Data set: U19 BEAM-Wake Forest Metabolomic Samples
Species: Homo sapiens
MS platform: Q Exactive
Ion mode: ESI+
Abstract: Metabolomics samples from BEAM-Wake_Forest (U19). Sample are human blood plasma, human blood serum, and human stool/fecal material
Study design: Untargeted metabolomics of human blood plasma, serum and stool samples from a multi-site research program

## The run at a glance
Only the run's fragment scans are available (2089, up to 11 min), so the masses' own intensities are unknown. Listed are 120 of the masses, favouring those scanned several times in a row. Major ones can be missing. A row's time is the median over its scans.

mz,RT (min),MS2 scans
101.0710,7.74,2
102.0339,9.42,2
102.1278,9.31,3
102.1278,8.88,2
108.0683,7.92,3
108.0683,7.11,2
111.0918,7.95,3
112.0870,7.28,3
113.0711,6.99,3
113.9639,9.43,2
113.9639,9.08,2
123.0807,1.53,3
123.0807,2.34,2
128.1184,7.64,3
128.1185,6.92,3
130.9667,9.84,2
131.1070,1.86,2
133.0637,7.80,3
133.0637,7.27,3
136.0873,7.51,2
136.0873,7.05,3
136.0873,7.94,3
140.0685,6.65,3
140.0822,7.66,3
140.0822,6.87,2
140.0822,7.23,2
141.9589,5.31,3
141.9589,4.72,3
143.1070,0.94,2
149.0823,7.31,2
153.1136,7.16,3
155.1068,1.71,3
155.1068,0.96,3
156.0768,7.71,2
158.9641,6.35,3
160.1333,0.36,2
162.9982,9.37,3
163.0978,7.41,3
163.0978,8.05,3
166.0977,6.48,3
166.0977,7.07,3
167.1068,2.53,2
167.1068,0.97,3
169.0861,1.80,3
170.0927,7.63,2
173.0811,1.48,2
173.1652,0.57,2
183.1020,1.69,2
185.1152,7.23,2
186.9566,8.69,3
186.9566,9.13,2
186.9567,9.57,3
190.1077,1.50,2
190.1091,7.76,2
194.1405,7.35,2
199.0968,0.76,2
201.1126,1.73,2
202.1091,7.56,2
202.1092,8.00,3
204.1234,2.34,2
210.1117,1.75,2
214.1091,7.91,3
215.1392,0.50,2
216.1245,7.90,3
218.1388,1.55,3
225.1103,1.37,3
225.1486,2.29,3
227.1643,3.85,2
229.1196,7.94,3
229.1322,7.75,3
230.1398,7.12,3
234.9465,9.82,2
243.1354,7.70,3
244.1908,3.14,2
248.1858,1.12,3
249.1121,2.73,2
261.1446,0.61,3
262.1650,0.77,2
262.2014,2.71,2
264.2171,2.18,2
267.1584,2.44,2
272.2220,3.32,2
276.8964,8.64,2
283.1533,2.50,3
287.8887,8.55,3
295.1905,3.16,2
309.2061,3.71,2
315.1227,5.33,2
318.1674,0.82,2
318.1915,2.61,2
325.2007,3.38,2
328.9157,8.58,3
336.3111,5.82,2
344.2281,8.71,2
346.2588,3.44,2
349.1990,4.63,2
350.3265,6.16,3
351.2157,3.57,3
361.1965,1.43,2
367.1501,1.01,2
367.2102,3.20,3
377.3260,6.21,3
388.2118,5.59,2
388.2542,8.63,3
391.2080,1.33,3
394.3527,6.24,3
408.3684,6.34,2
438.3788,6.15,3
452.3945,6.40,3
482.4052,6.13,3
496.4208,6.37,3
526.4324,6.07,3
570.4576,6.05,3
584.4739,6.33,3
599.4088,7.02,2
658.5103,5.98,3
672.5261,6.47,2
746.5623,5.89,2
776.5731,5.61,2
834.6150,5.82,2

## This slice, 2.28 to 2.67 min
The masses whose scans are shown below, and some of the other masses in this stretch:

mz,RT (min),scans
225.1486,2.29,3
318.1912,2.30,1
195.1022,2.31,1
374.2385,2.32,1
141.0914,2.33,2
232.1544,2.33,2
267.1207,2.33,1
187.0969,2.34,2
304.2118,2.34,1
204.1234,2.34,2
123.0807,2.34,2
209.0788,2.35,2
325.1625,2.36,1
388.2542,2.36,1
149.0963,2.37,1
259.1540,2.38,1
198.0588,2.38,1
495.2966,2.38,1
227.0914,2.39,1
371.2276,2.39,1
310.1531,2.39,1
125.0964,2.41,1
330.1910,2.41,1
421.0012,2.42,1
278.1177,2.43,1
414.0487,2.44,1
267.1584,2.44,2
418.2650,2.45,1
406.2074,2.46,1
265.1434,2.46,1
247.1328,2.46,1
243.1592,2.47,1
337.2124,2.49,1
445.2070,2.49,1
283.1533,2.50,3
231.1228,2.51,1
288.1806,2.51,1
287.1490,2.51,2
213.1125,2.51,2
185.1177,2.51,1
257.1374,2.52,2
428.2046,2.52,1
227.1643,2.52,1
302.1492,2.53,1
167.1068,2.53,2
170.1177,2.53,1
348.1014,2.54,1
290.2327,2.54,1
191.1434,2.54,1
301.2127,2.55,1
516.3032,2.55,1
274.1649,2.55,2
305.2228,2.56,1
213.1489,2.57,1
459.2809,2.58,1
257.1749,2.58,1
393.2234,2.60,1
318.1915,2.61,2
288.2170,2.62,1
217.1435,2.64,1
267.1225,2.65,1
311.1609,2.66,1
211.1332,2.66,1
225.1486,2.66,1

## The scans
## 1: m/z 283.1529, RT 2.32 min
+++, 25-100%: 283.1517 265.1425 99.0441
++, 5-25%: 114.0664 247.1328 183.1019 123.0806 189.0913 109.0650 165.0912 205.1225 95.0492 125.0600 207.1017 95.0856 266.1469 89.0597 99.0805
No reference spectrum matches. No formula scored well. Losses from the precursor: H2O to 265.1425, 2 H2O to 247.1328. Fragments with one fitting formula: 125.0600 C7H9O2+, 123.0806 C8H11O+, 114.0664 C4H8N3O+, 109.0650 C7H9O+, 99.0805 C6H11O+, 99.0441 C5H7O2+, 95.0856 C7H11+, 95.0492 C6H7O+, 89.0597 C4H9O2+.

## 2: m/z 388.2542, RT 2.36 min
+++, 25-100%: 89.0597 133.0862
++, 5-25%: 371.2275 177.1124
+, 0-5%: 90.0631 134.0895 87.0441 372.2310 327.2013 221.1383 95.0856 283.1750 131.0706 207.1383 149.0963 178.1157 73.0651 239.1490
Likely Octaethylene glycol, OCCOCCOCCOCCOCCOCCOCCOCCO (C16H34O9, [M+NH4]+). Class: Organooxygen compounds.
Ranked candidates for C16H34O9 [M+NH4]+: Octaethylene glycol, OCCOCCOCCOCCOCCOCCOCCOCCO (75%); something else (25%)
Fragment ions: m/z 371.2275 C16H35O9+ (loss of NH3); m/z 177.1124 C8H17O4+; m/z 133.0862 C6H13O3+; m/z 89.0597 C4H9O2+

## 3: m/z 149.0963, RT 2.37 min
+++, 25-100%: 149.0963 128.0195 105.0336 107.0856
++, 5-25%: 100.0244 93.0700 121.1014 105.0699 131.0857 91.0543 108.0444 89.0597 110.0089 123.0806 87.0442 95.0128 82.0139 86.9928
Composition C10H13O+; not identified further.
Fragment ions: m/z 149.0963 precursor; m/z 131.0857 C10H11+ (loss of H2O); m/z 123.0806 C8H11O+ (loss of C2H2); m/z 121.1014 C9H13+ (loss of CO); m/z 107.0856 C8H11+ (loss of C2H2O); m/z 105.0699 C8H9+ (loss of C2H4O); m/z 105.0336 C7H5O+ (loss of C3H8); m/z 93.0700 C7H9+ (loss of C3H4O); m/z 91.0543 C7H7+ (loss of C3H6O)

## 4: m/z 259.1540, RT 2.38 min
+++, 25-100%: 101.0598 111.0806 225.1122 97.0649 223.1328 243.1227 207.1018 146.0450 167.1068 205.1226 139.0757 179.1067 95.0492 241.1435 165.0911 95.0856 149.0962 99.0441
Composition C13H23O5+; not identified further.
Fragment ions: m/z 243.1227 C12H19O5+ (loss of CH4); m/z 241.1435 C13H21O4+ (loss of H2O); m/z 225.1122 C12H17O4+; m/z 223.1328 C13H19O3+ (loss of 2 H2O); m/z 207.1018 C12H15O3+; m/z 205.1226 C13H17O2+ (loss of 3 H2O); m/z 179.1067 C11H15O2+; m/z 167.1068 C10H15O2+ (loss of C3H8O3); m/z 165.0911 C10H13O2+; m/z 149.0962 C10H13O+; m/z 139.0757 C8H11O2+; m/z 111.0806 C7H11O+; m/z 101.0598 C5H9O2+; m/z 99.0441 C5H7O2+; m/z 97.0649 C6H9O+; m/z 95.0856 C7H11+; m/z 95.0492 C6H7O+

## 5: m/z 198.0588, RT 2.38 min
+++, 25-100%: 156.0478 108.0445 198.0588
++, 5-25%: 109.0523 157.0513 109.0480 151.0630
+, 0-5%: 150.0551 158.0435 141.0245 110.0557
Composition C9H12NO2S+; not identified further.
Fragment ions: m/z 198.0588 precursor; m/z 156.0478 C7H10NOS+ (loss of C2H2O); m/z 150.0551 C8H8NO2+ (loss of CH4S); m/z 109.0523 C6H7NO+•; m/z 108.0445 C6H6NO+ (loss of C3H6OS)

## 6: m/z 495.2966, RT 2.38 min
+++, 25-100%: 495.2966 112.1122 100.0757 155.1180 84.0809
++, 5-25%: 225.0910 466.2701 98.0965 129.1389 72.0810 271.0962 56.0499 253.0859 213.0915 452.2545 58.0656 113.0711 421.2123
Likely formula C28H38N4O4 ([M+H]+, ion C28H39N4O4+). Class: Macrolactams.
Ranked candidates for C28H38N4O4 [M+H]+: O=C1CC2NCCCNCCCCN(CCCN1)C(=O)CCc1ccc(O)c(c1)Oc1ccc2cc1 (in silico) (17%); O=C1CC2NCCCNCCCCN(CCCN1)C(=O)C(Cc1ccc(O)cc1)c1cc2ccc1O (in silico) (3%); something else (80%)
Fragment ions: m/z 495.2966 precursor; m/z 466.2701 C27H36N3O4+ (loss of CH3N); m/z 452.2545 C26H34N3O4+ (loss of C2H5N); m/z 421.2123 C25H29N2O4+ (loss of C3H10N2); m/z 271.0962 C16H15O4+; m/z 253.0859 C16H13O3+; m/z 225.0910 C15H13O2+; m/z 213.0915 C14H13O2+; m/z 155.1180 C8H15N2O+; m/z 129.1389 C7H17N2+; m/z 113.0711 C5H9N2O+; m/z 112.1122 C7H14N+; m/z 100.0757 C5H10NO+; m/z 98.0965 C6H12N+; m/z 84.0809 C5H10N+; m/z 72.0810 C4H10N+; m/z 58.0656 C3H8N+; m/z 56.0499 C3H6N+

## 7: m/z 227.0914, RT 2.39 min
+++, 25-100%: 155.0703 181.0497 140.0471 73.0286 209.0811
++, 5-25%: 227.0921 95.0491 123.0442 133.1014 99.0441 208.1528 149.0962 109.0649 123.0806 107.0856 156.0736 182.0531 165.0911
Likely formula C11H14O5 ([M+H]+, ion C11H15O5+). Class: Organooxygen compounds.
Ranked candidates for C11H14O5 [M+H]+: COc1cc(C(=O)CCO)cc(OC)c1O (44%); COc1cc(C(=O)CCO)cc(CO)c1O (3%); something else (53%)
Fragment ions: m/z 227.0921 precursor; m/z 209.0811 C11H13O4+ (loss of H2O); m/z 181.0497 C9H9O4+ (loss of C2H6O); m/z 165.0911 C10H13O2+ (loss of CH2O3); m/z 155.0703 C8H11O3+ (loss of C3H4O2); m/z 149.0962 C10H13O+ (loss of CH2O4); m/z 140.0471 C7H8O3+•; m/z 123.0806 C8H11O+; m/z 123.0442 C7H7O2+; m/z 109.0649 C7H9O+; m/z 107.0856 C8H11+; m/z 99.0441 C5H7O2+; m/z 95.0491 C6H7O+; m/z 73.0286 C3H5O2+

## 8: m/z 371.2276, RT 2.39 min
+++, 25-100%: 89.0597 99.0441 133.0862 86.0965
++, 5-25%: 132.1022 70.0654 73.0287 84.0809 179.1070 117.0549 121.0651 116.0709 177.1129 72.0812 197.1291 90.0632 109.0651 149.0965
Elutes with scan 2, and together they fit one molecule, C16H34O9, as [M+NH4]+ there and [M+H]+ here. Without that clue: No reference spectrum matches. No formula scored well. Fragments with one fitting formula: 149.0965 C10H13O+, 133.0862 C6H13O3+, 132.1022 C6H14NO2+, 121.0651 C8H9O+, 117.0549 C5H9O3+, 116.0709 C5H10NO2+, 109.0651 C7H9O+, 99.0441 C5H7O2+, 89.0597 C4H9O2+, 86.0965 C5H12N+, 84.0809 C5H10N+, 73.0287 C3H5O2+, 72.0812 C4H10N+, 70.0654 C4H8N+. Commonly read as 133.0862 (polyethylene glycol unit), 89.0597 (polyethylene glycol unit), 86.0965 (leucine or isoleucine immonium), though other structures fit.

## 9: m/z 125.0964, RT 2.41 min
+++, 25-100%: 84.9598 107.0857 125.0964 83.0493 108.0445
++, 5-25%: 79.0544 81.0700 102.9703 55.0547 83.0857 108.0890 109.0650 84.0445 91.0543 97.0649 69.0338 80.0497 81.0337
Tentative composition C8H13O+. May be an in-source fragment.
Fragment ions: m/z 125.0964 precursor; m/z 109.0650 C7H9O+ (loss of CH4); m/z 107.0857 C8H11+ (loss of H2O); m/z 97.0649 C6H9O+ (loss of C2H4); m/z 91.0543 C7H7+; m/z 83.0857 C6H11+ (loss of C2H2O); m/z 83.0493 C5H7O+ (loss of C3H6); m/z 81.0700 C6H9+ (loss of C2H4O); m/z 81.0337 C5H5O+ (loss of C3H8); m/z 79.0544 C6H7+ (loss of C2H6O); m/z 69.0338 C4H5O+ (loss of C4H8); m/z 55.0547 C4H7+ (loss of C4H6O)

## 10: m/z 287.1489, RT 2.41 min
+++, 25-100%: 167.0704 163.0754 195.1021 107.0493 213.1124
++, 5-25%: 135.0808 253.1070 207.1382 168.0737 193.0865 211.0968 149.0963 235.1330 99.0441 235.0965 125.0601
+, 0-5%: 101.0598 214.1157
Likely formula C14H22O6 ([M+H]+, ion C14H23O6+).
Ranked candidates for C14H22O6 [M+H]+: COc1cc(CCCO)cc(OC)c1OC(CO)CO (14%); something else (86%)
Fragment ions: m/z 253.1070 C13H17O5+; m/z 235.0965 C13H15O4+; m/z 213.1124 C11H17O4+ (loss of C3H6O2); m/z 211.0968 C11H15O4+ (loss of C3H8O2); m/z 207.1382 C13H19O2+ (loss of CH4O4); m/z 195.1021 C11H15O3+ (loss of C3H8O3); m/z 193.0865 C11H13O3+; m/z 167.0704 C9H11O3+; m/z 149.0963 C10H13O+; m/z 135.0808 C9H11O+; m/z 125.0601 C7H9O2+; m/z 107.0493 C7H7O+; m/z 101.0598 C5H9O2+; m/z 99.0441 C5H7O2+

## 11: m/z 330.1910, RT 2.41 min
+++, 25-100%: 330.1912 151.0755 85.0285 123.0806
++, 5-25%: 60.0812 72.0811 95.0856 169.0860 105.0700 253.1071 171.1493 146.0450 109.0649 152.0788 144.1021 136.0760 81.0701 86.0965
Lipid: CAR 9:2;O2 (C16H27NO6, [M+H]+). Only the carbons, unsaturation and extra oxygens of the chain are known.
Fragment ions: m/z 330.1912 precursor; m/z 253.1071 C13H17O5+; m/z 169.0860 C9H13O3+; m/z 151.0755 C9H11O2+; m/z 146.0450 C5H8NO4+; m/z 144.1021 C7H14NO2+; m/z 136.0760 C8H10NO+; m/z 123.0806 C8H11O+; m/z 109.0649 C7H9O+; m/z 105.0700 C8H9+; m/z 95.0856 C7H11+; m/z 86.0965 C5H12N+; m/z 85.0285 C4H5O2+; m/z 81.0701 C6H9+; m/z 72.0811 C4H10N+; m/z 60.0812 C3H10N+

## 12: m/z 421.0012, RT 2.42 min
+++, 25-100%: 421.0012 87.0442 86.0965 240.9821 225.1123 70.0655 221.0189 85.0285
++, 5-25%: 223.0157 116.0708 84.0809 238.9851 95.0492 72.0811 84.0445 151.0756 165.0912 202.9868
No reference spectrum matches. No formula scored well. Fragments with one fitting formula: 151.0756 C9H11O2+, 116.0708 C5H10NO2+, 95.0492 C6H7O+, 87.0442 C4H7O2+, 86.0965 C5H12N+, 85.0285 C4H5O2+, 84.0809 C5H10N+, 84.0445 C4H6NO+, 72.0811 C4H10N+, 70.0655 C4H8N+. Commonly read as 86.0965 (leucine or isoleucine immonium), 84.0809 (lysine or pipecolate immonium), 84.0445 (glutamate or glutamine fragment), though other structures fit.

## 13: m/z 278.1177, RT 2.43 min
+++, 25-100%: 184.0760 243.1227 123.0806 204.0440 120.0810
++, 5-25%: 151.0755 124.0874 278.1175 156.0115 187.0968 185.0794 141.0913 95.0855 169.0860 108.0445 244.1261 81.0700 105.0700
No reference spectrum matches. No formula scored well. Fragments with one fitting formula: 141.0913 C8H13O2+, 124.0874 C6H10N3+, 123.0806 C8H11O+, 120.0810 C8H10N+, 108.0445 C6H6NO+, 105.0700 C8H9+, 95.0855 C7H11+, 81.0700 C6H9+. Commonly read as 120.0810 (phenylalanine immonium), though other structures fit.

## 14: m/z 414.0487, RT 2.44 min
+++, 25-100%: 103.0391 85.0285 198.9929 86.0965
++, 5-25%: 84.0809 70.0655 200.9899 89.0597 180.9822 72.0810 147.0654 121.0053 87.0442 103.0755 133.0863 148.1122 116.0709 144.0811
Composition C12H23Cl3NO8+; not identified further. Class: Organooxygen compounds. This scan alone may not settle the call.
Fragment ions: m/z 198.9929 C6H9Cl2O3+; m/z 180.9822 C6H7Cl2O2+; m/z 147.0654 C6H11O4+; m/z 133.0863 C6H13O3+; m/z 121.0053 C4H6ClO2+; m/z 103.0755 C5H11O2+; m/z 103.0391 C4H7O3+; m/z 89.0597 C4H9O2+; m/z 87.0442 C4H7O2+; m/z 85.0285 C4H5O2+

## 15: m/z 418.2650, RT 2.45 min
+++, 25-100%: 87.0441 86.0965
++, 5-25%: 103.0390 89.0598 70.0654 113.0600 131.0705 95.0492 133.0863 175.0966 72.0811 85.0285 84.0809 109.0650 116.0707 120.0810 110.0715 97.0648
Tentative composition C17H40NO10+.
Fragment ions: m/z 175.0966 C8H15O4+; m/z 133.0863 C6H13O3+; m/z 131.0705 C6H11O3+; m/z 113.0600 C6H9O2+; m/z 109.0650 C7H9O+; m/z 103.0390 C4H7O3+; m/z 97.0648 C6H9O+; m/z 95.0492 C6H7O+; m/z 89.0598 C4H9O2+; m/z 87.0441 C4H7O2+; m/z 85.0285 C4H5O2+

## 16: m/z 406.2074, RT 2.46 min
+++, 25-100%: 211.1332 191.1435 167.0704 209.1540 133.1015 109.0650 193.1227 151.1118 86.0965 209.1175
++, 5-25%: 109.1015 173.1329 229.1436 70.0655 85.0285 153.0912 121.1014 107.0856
Tentative composition C18H32NO9+.
Fragment ions: m/z 229.1436 C12H21O4+; m/z 211.1332 C12H19O3+; m/z 209.1540 C13H21O2+; m/z 209.1175 C12H17O3+; m/z 193.1227 C12H17O2+; m/z 191.1435 C13H19O+; m/z 173.1329 C13H17+; m/z 167.0704 C9H11O3+; m/z 153.0912 C9H13O2+; m/z 151.1118 C10H15O+; m/z 133.1015 C10H13+; m/z 121.1014 C9H13+; m/z 109.1015 C8H13+; m/z 109.0650 C7H9O+; m/z 107.0856 C8H11+; m/z 85.0285 C4H5O2+

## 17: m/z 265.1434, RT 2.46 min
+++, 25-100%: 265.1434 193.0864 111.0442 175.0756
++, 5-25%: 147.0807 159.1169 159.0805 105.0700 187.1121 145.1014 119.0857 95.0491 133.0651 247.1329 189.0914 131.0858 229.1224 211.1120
Composition C15H21O4+; not identified further.
Fragment ions: m/z 265.1434 precursor; m/z 247.1329 C15H19O3+ (loss of H2O); m/z 229.1224 C15H17O2+ (loss of 2 H2O); m/z 211.1120 C15H15O+ (loss of 3 H2O); m/z 193.0864 C11H13O3+ (loss of C4H8O); m/z 189.0914 C12H13O2+ (loss of C3H8O2); m/z 187.1121 C13H15O+ (loss of C2H6O3); m/z 175.0756 C11H11O2+ (loss of C4H10O2); m/z 159.1169 C12H15+; m/z 159.0805 C11H11O+; m/z 147.0807 C10H11O+; m/z 145.1014 C11H13+; m/z 133.0651 C9H9O+; m/z 131.0858 C10H11+; m/z 119.0857 C9H11+; m/z 111.0442 C6H7O2+; m/z 105.0700 C8H9+; m/z 95.0491 C6H7O+

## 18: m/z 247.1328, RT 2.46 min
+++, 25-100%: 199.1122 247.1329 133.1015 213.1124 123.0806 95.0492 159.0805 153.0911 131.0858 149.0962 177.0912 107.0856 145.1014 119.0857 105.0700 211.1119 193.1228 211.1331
Composition C15H19O3+; not identified further.
Fragment ions: m/z 247.1329 precursor; m/z 211.1119 C15H15O+ (loss of 2 H2O); m/z 199.1122 C14H15O+ (loss of CH4O2); m/z 193.1228 C12H17O2+ (loss of C3H2O); m/z 177.0912 C11H13O2+ (loss of C4H6O); m/z 159.0805 C11H11O+ (loss of C4H8O2); m/z 153.0911 C9H13O2+ (loss of C6H6O); m/z 149.0962 C10H13O+ (loss of C5H6O2); m/z 145.1014 C11H13+; m/z 133.1015 C10H13+; m/z 131.0858 C10H11+; m/z 123.0806 C8H11O+; m/z 119.0857 C9H11+; m/z 107.0856 C8H11+; m/z 105.0700 C8H9+; m/z 95.0492 C6H7O+

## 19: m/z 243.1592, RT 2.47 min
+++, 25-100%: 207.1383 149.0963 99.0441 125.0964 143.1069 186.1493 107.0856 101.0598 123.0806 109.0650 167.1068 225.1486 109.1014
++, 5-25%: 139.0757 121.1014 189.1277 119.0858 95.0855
Formula only (level 4): C13H22O4, [M+H]+.
Fragment ions: m/z 225.1486 C13H21O3+ (loss of H2O); m/z 207.1383 C13H19O2+ (loss of 2 H2O); m/z 189.1277 C13H17O+ (loss of 3 H2O); m/z 167.1068 C10H15O2+ (loss of C3H8O2); m/z 149.0963 C10H13O+; m/z 143.1069 C8H15O2+; m/z 139.0757 C8H11O2+; m/z 125.0964 C8H13O+; m/z 123.0806 C8H11O+; m/z 121.1014 C9H13+; m/z 119.0858 C9H11+; m/z 109.1014 C8H13+; m/z 109.0650 C7H9O+; m/z 107.0856 C8H11+; m/z 101.0598 C5H9O2+; m/z 99.0441 C5H7O2+; m/z 95.0855 C7H11+

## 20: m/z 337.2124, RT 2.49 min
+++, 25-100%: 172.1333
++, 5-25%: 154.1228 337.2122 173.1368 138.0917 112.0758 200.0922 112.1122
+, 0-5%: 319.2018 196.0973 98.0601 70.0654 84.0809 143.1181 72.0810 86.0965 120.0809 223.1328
Likely formula C18H28N2O4 ([M+H]+, ion C18H29N2O4+).
Fragment ions: m/z 337.2122 precursor; m/z 319.2018 C18H27N2O3+ (loss of H2O); m/z 200.0922 C9H14NO4+; m/z 196.0973 C10H14NO3+; m/z 172.1333 C9H18NO2+; m/z 154.1228 C9H16NO+; m/z 138.0917 C8H12NO+; m/z 112.1122 C7H14N+; m/z 112.0758 C6H10NO+

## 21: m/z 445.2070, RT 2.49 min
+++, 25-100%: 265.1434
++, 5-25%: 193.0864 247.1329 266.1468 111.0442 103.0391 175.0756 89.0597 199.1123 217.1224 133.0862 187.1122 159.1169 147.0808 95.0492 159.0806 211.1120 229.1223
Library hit: CC(C=CC1(O)C2(C)COC1(C)CC(OC1OC(CO)C(O)C(O)C1O)C2)=CC(=O)O; C21H32O10; [M+H]+. Stereochemistry is not determined. Compound class: Lipids and lipid-like molecules / Prenol lipids.
Fragment ions: m/z 265.1434 C15H21O4+; m/z 247.1329 C15H19O3+; m/z 229.1223 C15H17O2+; m/z 217.1224 C14H17O2+; m/z 211.1120 C15H15O+; m/z 199.1123 C14H15O+; m/z 193.0864 C11H13O3+; m/z 187.1122 C13H15O+; m/z 175.0756 C11H11O2+; m/z 159.1169 C12H15+; m/z 159.0806 C11H11O+; m/z 147.0808 C10H11O+; m/z 111.0442 C6H7O2+; m/z 95.0492 C6H7O+

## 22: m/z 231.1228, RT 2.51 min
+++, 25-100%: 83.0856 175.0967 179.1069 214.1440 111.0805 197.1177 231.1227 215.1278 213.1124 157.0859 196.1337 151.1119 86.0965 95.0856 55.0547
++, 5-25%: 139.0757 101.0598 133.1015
Formula only (level 4): C11H18O5, [M+H]+.
Fragment ions: m/z 231.1227 precursor; m/z 213.1124 C11H17O4+ (loss of H2O); m/z 175.0967 C8H15O4+ (loss of C3H4O); m/z 157.0859 C8H13O3+ (loss of C3H6O2); m/z 151.1119 C10H15O+ (loss of CH4O4); m/z 139.0757 C8H11O2+ (loss of C3H8O3); m/z 133.1015 C10H13+; m/z 111.0805 C7H11O+; m/z 101.0598 C5H9O2+; m/z 95.0856 C7H11+; m/z 83.0856 C6H11+; m/z 55.0547 C4H7+

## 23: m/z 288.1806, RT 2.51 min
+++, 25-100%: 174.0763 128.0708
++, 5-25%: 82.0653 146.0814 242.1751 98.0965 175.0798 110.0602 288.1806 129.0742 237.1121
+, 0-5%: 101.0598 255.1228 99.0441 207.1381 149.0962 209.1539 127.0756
Likely formula C14H25NO5 ([M+H]+, ion C14H26NO5+). Class: Carboxylic acids and derivatives.
Fragment ions: m/z 288.1806 precursor; m/z 242.1751 C13H24NO3+ (loss of CH2O2); m/z 207.1381 C13H19O2+; m/z 174.0763 C7H12NO4+; m/z 146.0814 C6H12NO3+; m/z 128.0708 C6H10NO2+; m/z 110.0602 C6H8NO+; m/z 101.0598 C5H9O2+; m/z 99.0441 C5H7O2+; m/z 98.0965 C6H12N+; m/z 82.0653 C5H8N+

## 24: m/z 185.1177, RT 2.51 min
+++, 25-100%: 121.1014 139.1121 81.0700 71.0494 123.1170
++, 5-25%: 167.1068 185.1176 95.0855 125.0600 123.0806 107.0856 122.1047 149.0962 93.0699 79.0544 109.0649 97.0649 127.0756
Composition C10H17O3+; not identified further.
Fragment ions: m/z 185.1176 precursor; m/z 167.1068 C10H15O2+ (loss of H2O); m/z 149.0962 C10H13O+ (loss of 2 H2O); m/z 139.1121 C9H15O+ (loss of CH2O2); m/z 127.0756 C7H11O2+ (loss of C3H6O); m/z 125.0600 C7H9O2+ (loss of C3H8O); m/z 123.1170 C9H15+ (loss of CH2O3); m/z 123.0806 C8H11O+ (loss of C2H6O2); m/z 121.1014 C9H13+ (loss of CH2O2 + H2O); m/z 109.0649 C7H9O+ (loss of C3H8O2); m/z 107.0856 C8H11+ (loss of C2H6O3); m/z 97.0649 C6H9O+ (loss of C4H8O2); m/z 95.0855 C7H11+ (loss of C3H6O3); m/z 93.0699 C7H9+ (loss of C3H8O3); m/z 81.0700 C6H9+; m/z 79.0544 C6H7+; m/z 71.0494 C4H7O+

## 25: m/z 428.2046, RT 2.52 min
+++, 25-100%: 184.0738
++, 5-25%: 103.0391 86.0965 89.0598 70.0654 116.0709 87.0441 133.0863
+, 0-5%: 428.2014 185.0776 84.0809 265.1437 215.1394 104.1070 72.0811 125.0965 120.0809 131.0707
Tentatively the lipid LPC 9:1;O2 (C17H34NO9P, [M+H]+).
Fragment ions: m/z 428.2014 precursor; m/z 184.0738 C5H15NO4P+; m/z 133.0863 C6H13O3+; m/z 116.0709 C5H10NO2+; m/z 103.0391 C4H7O3+; m/z 89.0598 C4H9O2+; m/z 87.0441 C4H7O2+; m/z 86.0965 C5H12N+; m/z 70.0654 C4H8N+

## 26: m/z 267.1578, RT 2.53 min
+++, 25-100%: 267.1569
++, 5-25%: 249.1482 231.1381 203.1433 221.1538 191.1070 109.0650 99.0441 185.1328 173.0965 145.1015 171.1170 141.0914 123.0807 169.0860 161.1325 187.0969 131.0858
Tentative composition C13H24NaO4+. This scan alone may not settle the call.
Fragment ions: m/z 267.1569 precursor; m/z 187.0969 C9H15O4+ (loss of C4H9Na); m/z 171.1170 C13H15+; m/z 169.0860 C9H13O3+; m/z 161.1325 C12H17+; m/z 145.1015 C11H13+; m/z 141.0914 C8H13O2+; m/z 131.0858 C10H11+; m/z 123.0807 C8H11O+; m/z 109.0650 C7H9O+; m/z 99.0441 C5H7O2+

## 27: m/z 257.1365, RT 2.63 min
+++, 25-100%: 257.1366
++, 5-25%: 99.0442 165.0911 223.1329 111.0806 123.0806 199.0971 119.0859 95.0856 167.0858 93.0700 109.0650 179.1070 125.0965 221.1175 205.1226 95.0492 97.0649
Tentatively the lipid MG 8:0;O (C11H22O5, [M+Na]+). Another ion of the same compound would help confirm this.
Fragment ions: m/z 257.1366 precursor; m/z 179.1070 C11H15O2+; m/z 165.0911 C10H13O2+; m/z 125.0965 C8H13O+; m/z 123.0806 C8H11O+; m/z 119.0859 C9H11+; m/z 111.0806 C7H11O+; m/z 109.0650 C7H9O+; m/z 99.0442 C5H7O2+; m/z 97.0649 C6H9O+; m/z 95.0856 C7H11+; m/z 95.0492 C6H7O+; m/z 93.0700 C7H9+

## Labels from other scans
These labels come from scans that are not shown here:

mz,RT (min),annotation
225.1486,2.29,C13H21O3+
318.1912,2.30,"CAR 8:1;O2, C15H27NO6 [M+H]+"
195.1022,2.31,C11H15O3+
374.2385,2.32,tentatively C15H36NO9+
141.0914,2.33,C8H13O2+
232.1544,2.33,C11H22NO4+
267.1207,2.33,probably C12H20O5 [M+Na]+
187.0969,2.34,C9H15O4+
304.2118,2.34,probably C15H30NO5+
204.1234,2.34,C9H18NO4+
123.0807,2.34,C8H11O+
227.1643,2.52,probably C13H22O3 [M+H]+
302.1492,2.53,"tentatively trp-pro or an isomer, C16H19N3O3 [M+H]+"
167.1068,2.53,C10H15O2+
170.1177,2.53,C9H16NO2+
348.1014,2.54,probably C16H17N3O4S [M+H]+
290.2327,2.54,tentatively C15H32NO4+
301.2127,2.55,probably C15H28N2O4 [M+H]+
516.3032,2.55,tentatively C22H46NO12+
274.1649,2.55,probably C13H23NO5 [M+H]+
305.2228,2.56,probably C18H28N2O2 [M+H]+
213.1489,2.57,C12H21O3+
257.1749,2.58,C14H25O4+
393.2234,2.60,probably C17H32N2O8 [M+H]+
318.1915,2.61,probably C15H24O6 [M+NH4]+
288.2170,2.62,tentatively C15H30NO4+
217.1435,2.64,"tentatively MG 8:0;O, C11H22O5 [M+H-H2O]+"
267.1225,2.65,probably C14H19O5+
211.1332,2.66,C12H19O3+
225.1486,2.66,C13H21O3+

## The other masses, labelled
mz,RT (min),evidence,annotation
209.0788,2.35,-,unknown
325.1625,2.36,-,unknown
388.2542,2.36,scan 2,"likely Octaethylene glycol, C16H34O9 [M+NH4]+, usually a lab contaminant"
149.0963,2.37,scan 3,C10H13O+
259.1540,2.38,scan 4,C13H23O5+
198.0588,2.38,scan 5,C9H12NO2S+
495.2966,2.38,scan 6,probably C28H38N4O4 [M+H]+
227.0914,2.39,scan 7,probably C11H14O5 [M+H]+
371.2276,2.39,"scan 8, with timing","probably [M+H]+ of the molecule that gives 388.2542 (likely Octaethylene glycol), usually a lab contaminant"
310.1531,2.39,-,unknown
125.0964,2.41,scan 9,tentatively C8H13O+
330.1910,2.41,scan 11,"CAR 9:2;O2, C16H27NO6 [M+H]+"
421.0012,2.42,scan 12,unknown
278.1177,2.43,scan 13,unknown
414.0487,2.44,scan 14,probably C12H23Cl3NO8+
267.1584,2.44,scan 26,tentatively C13H24NaO4+
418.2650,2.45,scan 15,tentatively C17H40NO10+
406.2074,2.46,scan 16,tentatively C18H32NO9+
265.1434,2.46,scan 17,C15H21O4+
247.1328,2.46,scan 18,C15H19O3+
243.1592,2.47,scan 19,probably C13H22O4 [M+H]+
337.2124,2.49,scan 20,probably C18H28N2O4 [M+H]+
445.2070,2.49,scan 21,"putatively CC(C=CC1(O)C2(C)COC1(C)CC(OC1OC(CO)C(O)C(O)C1O)C2)=CC(=O)O or an isomer, C21H32O10 [M+H]+"
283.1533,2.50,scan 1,unknown
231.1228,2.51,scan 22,probably C11H18O5 [M+H]+
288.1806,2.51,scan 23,probably C14H25NO5 [M+H]+
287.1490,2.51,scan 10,probably C14H22O6 [M+H]+
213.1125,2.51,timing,probably [M+H-H2O]+ of the molecule that gives 231.1228 (C11H18O5)
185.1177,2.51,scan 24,C10H17O3+
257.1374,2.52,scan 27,"tentatively MG 8:0;O, C11H22O5 [M+Na]+"
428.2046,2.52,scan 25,"tentatively LPC 9:1;O2, C17H34NO9P [M+H]+"
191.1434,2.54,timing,probably [M+H-2H2O]+ of the molecule that gives 227.1643 (C13H22O3)
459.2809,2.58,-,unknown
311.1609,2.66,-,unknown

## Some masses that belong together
- At 2.36 min, 2 masses probably come from one molecule, likely Octaethylene glycol (C16H34O9), usually a lab contaminant: 388.2542 [M+NH4]+ and 371.2276 [M+H]+.
- At 2.51 min, 2 masses probably come from one molecule, C11H18O5: 231.1228 [M+H]+ and 213.1125 [M+H-H2O]+.
- At 2.52 min, 2 masses probably come from one molecule, C13H22O3: 227.1643 [M+H]+ and 191.1434 [M+H-2H2O]+.